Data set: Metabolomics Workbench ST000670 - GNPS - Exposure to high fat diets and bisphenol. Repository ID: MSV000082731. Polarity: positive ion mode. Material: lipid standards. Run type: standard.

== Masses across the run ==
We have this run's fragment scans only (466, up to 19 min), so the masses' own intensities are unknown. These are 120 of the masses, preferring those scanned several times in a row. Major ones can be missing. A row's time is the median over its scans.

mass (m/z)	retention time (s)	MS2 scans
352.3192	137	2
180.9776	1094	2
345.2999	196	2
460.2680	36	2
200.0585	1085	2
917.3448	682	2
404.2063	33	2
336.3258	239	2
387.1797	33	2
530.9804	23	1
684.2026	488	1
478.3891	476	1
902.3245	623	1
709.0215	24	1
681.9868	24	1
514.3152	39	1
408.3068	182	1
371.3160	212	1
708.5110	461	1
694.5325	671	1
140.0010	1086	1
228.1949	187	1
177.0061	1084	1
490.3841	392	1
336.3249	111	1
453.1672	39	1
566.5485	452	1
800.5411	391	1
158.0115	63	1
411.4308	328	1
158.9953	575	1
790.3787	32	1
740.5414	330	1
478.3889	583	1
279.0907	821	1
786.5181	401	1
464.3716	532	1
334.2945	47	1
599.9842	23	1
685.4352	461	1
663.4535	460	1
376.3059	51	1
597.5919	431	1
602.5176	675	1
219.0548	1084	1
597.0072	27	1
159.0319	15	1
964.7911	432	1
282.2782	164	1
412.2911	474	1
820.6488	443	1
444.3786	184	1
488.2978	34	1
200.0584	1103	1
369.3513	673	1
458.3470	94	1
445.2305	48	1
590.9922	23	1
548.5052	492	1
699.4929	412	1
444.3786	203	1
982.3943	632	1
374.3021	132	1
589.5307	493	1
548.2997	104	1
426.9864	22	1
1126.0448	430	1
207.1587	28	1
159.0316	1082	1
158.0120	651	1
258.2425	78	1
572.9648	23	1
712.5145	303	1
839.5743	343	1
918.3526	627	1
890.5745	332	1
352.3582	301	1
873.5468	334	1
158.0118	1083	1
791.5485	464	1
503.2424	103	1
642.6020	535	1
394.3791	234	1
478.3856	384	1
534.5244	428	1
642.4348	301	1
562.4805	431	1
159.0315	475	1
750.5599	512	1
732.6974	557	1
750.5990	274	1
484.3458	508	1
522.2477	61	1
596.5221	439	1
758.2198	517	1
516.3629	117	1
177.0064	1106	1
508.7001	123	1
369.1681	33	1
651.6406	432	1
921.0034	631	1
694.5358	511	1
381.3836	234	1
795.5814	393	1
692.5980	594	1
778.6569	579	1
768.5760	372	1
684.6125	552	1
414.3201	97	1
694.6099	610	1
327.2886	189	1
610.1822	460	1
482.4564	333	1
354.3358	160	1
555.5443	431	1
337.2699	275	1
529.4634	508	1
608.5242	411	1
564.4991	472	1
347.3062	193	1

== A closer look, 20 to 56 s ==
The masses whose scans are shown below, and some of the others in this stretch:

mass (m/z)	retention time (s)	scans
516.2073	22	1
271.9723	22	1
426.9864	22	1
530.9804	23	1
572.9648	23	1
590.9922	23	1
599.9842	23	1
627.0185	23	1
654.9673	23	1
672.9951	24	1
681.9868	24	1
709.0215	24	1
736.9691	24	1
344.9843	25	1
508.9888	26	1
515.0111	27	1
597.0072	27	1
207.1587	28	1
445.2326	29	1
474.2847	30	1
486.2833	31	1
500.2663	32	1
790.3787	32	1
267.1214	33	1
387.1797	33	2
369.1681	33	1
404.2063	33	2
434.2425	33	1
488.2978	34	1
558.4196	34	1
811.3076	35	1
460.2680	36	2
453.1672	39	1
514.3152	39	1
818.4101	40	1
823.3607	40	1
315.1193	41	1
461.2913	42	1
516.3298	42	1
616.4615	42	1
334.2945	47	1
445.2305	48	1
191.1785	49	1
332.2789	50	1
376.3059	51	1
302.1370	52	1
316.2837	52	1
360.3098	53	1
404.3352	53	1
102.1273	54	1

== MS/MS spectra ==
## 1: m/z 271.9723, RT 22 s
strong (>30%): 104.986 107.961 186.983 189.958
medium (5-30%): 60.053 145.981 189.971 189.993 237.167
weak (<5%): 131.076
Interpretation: Reads as inorganic or metal-containing ion. Confidence 0.65.

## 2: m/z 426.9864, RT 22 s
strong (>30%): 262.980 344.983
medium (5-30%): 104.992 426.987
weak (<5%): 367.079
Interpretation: Reads as inorganic or metal-containing ion. Confidence 0.80.

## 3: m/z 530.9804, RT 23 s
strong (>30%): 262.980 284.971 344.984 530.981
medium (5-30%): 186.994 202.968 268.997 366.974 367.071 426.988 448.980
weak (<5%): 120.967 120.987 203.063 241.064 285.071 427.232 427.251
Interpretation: Reads as inorganic or metal-containing ion. Confidence 0.80.

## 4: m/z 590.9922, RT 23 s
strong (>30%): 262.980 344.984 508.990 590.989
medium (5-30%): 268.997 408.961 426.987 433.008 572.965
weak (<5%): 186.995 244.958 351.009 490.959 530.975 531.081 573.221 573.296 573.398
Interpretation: Reads as inorganic or metal-containing ion. Confidence 0.80.

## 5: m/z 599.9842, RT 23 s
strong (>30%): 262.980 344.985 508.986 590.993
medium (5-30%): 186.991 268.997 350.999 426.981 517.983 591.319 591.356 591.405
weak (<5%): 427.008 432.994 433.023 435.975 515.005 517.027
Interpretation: Reads as inorganic or metal-containing ion. Confidence 0.80.

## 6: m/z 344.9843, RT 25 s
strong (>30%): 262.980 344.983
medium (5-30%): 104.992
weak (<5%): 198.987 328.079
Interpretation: Candidate ion formulas, none certain: C11H9N2O7S2+ 0.58. Top candidate: [M+H]+ of C11H8N2O7S2.

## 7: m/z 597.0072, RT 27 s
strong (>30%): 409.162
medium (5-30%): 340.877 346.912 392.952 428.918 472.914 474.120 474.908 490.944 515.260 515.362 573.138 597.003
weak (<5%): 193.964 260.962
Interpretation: Reads as inorganic or metal-containing ion. This scan alone may not settle the call. Confidence 0.58.

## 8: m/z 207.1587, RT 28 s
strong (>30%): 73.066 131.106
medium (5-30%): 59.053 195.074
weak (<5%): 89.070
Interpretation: Ion formula C10H23O4+; adduct and structure open. Much of the strong signal is not assigned to this ion.

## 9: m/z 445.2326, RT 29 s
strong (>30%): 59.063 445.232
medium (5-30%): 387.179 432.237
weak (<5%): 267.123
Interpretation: Ion formula C24H33N2O6+; adduct and structure open. Another ion of the same compound would help confirm this.

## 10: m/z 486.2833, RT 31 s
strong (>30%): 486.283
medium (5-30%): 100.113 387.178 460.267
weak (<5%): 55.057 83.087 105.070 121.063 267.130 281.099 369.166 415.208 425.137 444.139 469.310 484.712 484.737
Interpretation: Candidate ion formulas, none certain: C21H45NO9P+ 0.31. Fragments with one fitting formula: 105.070 C8H9+, 100.113 C6H14N+.

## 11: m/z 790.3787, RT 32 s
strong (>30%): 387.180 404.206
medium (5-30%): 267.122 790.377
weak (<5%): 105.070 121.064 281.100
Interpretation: C44H56NO12+; most likely C22H26O6 as [2M+NH4]+. No structure assigned. Another ion of the same compound would help confirm this. Confidence 0.75.
Peaks: m/z 790.377 precursor | m/z 404.206 C22H30NO6+ | m/z 387.180 C22H27O6+ | m/z 267.122 C14H19O5+ | m/z 105.070 C8H9+

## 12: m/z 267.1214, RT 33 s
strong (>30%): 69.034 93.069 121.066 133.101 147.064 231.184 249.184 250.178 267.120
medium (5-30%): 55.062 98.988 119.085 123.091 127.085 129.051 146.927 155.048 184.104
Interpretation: Tentative composition C12H20NaO5+. The call may need more than this one scan.

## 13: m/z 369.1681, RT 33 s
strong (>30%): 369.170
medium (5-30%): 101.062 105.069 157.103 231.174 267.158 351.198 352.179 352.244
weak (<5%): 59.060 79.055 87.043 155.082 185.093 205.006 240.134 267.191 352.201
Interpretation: Comes out with scan 11, and the two masses fit one molecule, C22H26O6, as [2M+NH4]+ there and [M+H-H2O]+ here. Going by this scan only: Fragments with one fitting formula: 105.069 C8H9+, 87.043 C4H7O2+, 59.060 C2H7N2+.

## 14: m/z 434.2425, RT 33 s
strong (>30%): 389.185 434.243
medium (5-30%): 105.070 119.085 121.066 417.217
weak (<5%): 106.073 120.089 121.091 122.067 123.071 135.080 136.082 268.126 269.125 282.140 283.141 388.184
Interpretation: Tentative composition C26H32N3O3+. Confidence 0.78.
Peaks: m/z 434.243 precursor | m/z 417.217 C26H29N2O3+ (NH3 lost) | m/z 389.185 C24H25N2O3+ (C2H7N lost) | m/z 135.080 C9H11O+ | m/z 119.085 C9H11+ | m/z 105.070 C8H9+

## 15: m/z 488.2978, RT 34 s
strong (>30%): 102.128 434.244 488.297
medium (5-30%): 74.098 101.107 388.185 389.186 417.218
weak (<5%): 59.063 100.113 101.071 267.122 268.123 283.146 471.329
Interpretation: Fragments with one fitting formula: 102.128 C6H16N+, 101.107 C5H13N2+.

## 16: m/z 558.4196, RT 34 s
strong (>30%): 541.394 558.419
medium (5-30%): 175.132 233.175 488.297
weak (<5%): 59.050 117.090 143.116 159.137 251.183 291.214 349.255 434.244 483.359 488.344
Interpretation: [M+NH4]+ of C27H56O10; best candidate, uncertain: PPG (9), CC(O)COC(C)COC(C)COC(C)COC(C)COC(C)COC(C)COC(C)COC(C)CO. Confidence 0.65.
Ranked candidates for C27H56O10 [M+NH4]+: PPG (9), CC(O)COC(C)COC(C)COC(C)COC(C)COC(C)COC(C)COC(C)COC(C)CO 0.65 | other 0.35
Peaks: m/z 558.419 precursor | m/z 541.394 C27H57O10+ (NH3 lost) | m/z 291.214 C15H31O5+ | m/z 233.175 C12H25O4+ | m/z 175.132 C9H19O3+ | m/z 117.090 C6H13O2+

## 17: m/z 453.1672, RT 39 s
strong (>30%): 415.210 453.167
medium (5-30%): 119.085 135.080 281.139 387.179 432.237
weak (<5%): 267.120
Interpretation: Fragments with one fitting formula: 135.080 C9H11O+, 119.085 C9H11+.

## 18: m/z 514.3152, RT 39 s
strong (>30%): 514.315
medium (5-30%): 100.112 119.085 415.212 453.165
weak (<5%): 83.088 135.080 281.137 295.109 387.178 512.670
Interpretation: Fragments with one fitting formula: 119.085 C9H11+, 100.112 C6H14N+.

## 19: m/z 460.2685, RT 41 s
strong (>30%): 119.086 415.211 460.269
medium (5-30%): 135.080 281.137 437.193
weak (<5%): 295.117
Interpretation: Tentative composition C26H38NO6+. Confidence 0.59.
Peaks: m/z 460.269 precursor | m/z 415.211 C24H31O6+ (C2H7N lost) | m/z 281.137 C15H21O5+ | m/z 135.080 C9H11O+ | m/z 119.086 C9H11+

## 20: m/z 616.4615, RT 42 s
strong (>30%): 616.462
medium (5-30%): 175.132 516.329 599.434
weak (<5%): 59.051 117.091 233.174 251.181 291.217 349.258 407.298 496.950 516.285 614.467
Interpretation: [M+NH4]+ of C30H62O11; best candidate, uncertain: PPG (10), CC(O)COC(C)COC(C)COC(C)COC(C)COC(C)COC(C)COC(C)COC(C)COC(C)CO. Confidence 0.65. Likely class: Organooxygen compounds.
Ranked candidates for C30H62O11 [M+NH4]+: PPG (10), CC(O)COC(C)COC(C)COC(C)COC(C)COC(C)COC(C)COC(C)COC(C)COC(C)CO 0.65 | CC(O)COC(C)COC(C)COC(C)COC(C)COCC(C)OCC(C)OCC(C)OCC(C)OCC(C)O 0.11 | other 0.24
Peaks: m/z 616.462 precursor | m/z 599.434 C30H63O11+ (NH3 lost) | m/z 291.217 C15H31O5+ | m/z 233.174 C12H25O4+ | m/z 175.132 C9H19O3+ | m/z 117.091 C6H13O2+

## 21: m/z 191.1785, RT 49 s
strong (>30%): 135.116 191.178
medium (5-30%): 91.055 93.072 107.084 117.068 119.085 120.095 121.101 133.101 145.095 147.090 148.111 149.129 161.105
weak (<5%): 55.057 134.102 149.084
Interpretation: Ion formula C14H23+; adduct and structure open. This scan alone may not settle the call. Confidence 0.93.
Peaks: m/z 191.178 precursor | m/z 135.116 C10H15+ (C4H8 lost) | m/z 133.101 C10H13+ (C4H10 lost) | m/z 121.101 C9H13+ (C5H10 lost) | m/z 119.085 C9H11+ (C5H12 lost) | m/z 107.084 C8H11+ (C6H12 lost) | m/z 91.055 C7H7+

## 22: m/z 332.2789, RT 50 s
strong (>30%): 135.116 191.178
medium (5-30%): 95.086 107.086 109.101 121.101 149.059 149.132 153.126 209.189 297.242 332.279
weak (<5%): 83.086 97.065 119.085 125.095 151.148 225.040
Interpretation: C18H38NO4+; most likely C18H34O4 as [M+NH4]+. No structure assigned.

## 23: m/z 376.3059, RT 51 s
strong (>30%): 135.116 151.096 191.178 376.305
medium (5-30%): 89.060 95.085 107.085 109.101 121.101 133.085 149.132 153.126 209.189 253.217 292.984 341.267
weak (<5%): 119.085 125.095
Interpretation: Tentative composition C20H42NO5+. Confidence 0.75.
Peaks: m/z 376.305 precursor | m/z 341.267 C20H37O4+ (H2O + NH3 lost) | m/z 191.178 C14H23+ | m/z 153.126 C10H17O+ | m/z 151.096 C6H15O4+ | m/z 149.132 C11H17+ | m/z 135.116 C10H15+ | m/z 125.095 C8H13O+ | m/z 121.101 C9H13+ | m/z 119.085 C9H11+ | m/z 109.101 C8H13+ | m/z 107.085 C8H11+ | m/z 95.085 C7H11+

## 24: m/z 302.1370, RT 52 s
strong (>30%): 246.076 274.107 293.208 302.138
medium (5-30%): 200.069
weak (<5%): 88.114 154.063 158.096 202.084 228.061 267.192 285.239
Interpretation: C17H20NO4+; most likely C17H19NO4 as [M+H]+. No structure assigned. Confidence 0.71.
Peaks: m/z 302.138 precursor | m/z 274.107 C15H16NO4+ (C2H4 lost) | m/z 246.076 C13H12NO4+ (C4H8 lost) | m/z 200.069 C12H10NO2+

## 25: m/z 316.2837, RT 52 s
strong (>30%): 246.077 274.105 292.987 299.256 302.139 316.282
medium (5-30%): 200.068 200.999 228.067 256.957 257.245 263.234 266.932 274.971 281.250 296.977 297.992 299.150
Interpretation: Tentative composition C18H38NO3+. Much of the strong signal is not assigned to this ion.

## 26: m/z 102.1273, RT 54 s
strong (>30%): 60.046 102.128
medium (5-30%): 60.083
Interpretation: Tentative composition C6H16N+.

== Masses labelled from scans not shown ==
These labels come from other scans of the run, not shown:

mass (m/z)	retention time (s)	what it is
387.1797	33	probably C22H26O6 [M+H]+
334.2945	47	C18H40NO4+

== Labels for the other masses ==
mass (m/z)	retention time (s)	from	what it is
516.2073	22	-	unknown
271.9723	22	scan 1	probably an inorganic or metal-containing ion
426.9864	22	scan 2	probably an inorganic or metal-containing ion
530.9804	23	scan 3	probably an inorganic or metal-containing ion
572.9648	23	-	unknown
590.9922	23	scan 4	probably an inorganic or metal-containing ion
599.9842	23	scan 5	probably an inorganic or metal-containing ion
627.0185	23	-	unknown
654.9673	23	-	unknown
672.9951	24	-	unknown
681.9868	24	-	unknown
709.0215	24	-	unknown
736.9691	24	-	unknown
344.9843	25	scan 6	unknown
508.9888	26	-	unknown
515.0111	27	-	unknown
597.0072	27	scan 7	probably an inorganic or metal-containing ion
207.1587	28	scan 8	probably C10H23O4+ (the spectrum may be mixed)
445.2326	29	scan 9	probably C24H33N2O6+
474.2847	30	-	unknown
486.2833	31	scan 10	unknown
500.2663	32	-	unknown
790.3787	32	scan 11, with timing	probably [2M+NH4]+ of the molecule that gives 387.1797 (C22H26O6)
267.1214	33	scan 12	tentatively C12H20NaO5+
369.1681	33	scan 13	unknown
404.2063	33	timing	probably [M+NH4]+ of the molecule that gives 387.1797 (C22H26O6)
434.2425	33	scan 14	tentatively C26H32N3O3+
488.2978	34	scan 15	unknown
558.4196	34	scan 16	tentatively PPG (9), C27H56O10 [M+NH4]+, usually a lab contaminant
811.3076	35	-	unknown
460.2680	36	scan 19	tentatively C26H38NO6+
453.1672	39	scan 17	unknown
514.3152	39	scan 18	unknown
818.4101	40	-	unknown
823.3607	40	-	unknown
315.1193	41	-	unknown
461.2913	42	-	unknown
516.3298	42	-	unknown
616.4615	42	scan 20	tentatively PPG (10), C30H62O11 [M+NH4]+, usually a lab contaminant
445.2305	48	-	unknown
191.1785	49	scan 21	probably C14H23+
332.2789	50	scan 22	probably C18H34O4 [M+NH4]+
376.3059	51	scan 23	tentatively C20H42NO5+
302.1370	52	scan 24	probably C17H19NO4 [M+H]+
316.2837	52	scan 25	tentatively C18H38NO3+ (the spectrum may be mixed)
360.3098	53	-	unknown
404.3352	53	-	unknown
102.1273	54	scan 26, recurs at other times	tentatively C6H16N+ (perhaps background, or a peak's tail)

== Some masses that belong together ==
- At 33 s, 3 masses probably come from one molecule, C22H26O6: 387.1797 [M+H]+, 404.2063 [M+NH4]+ and 790.3787 [2M+NH4]+.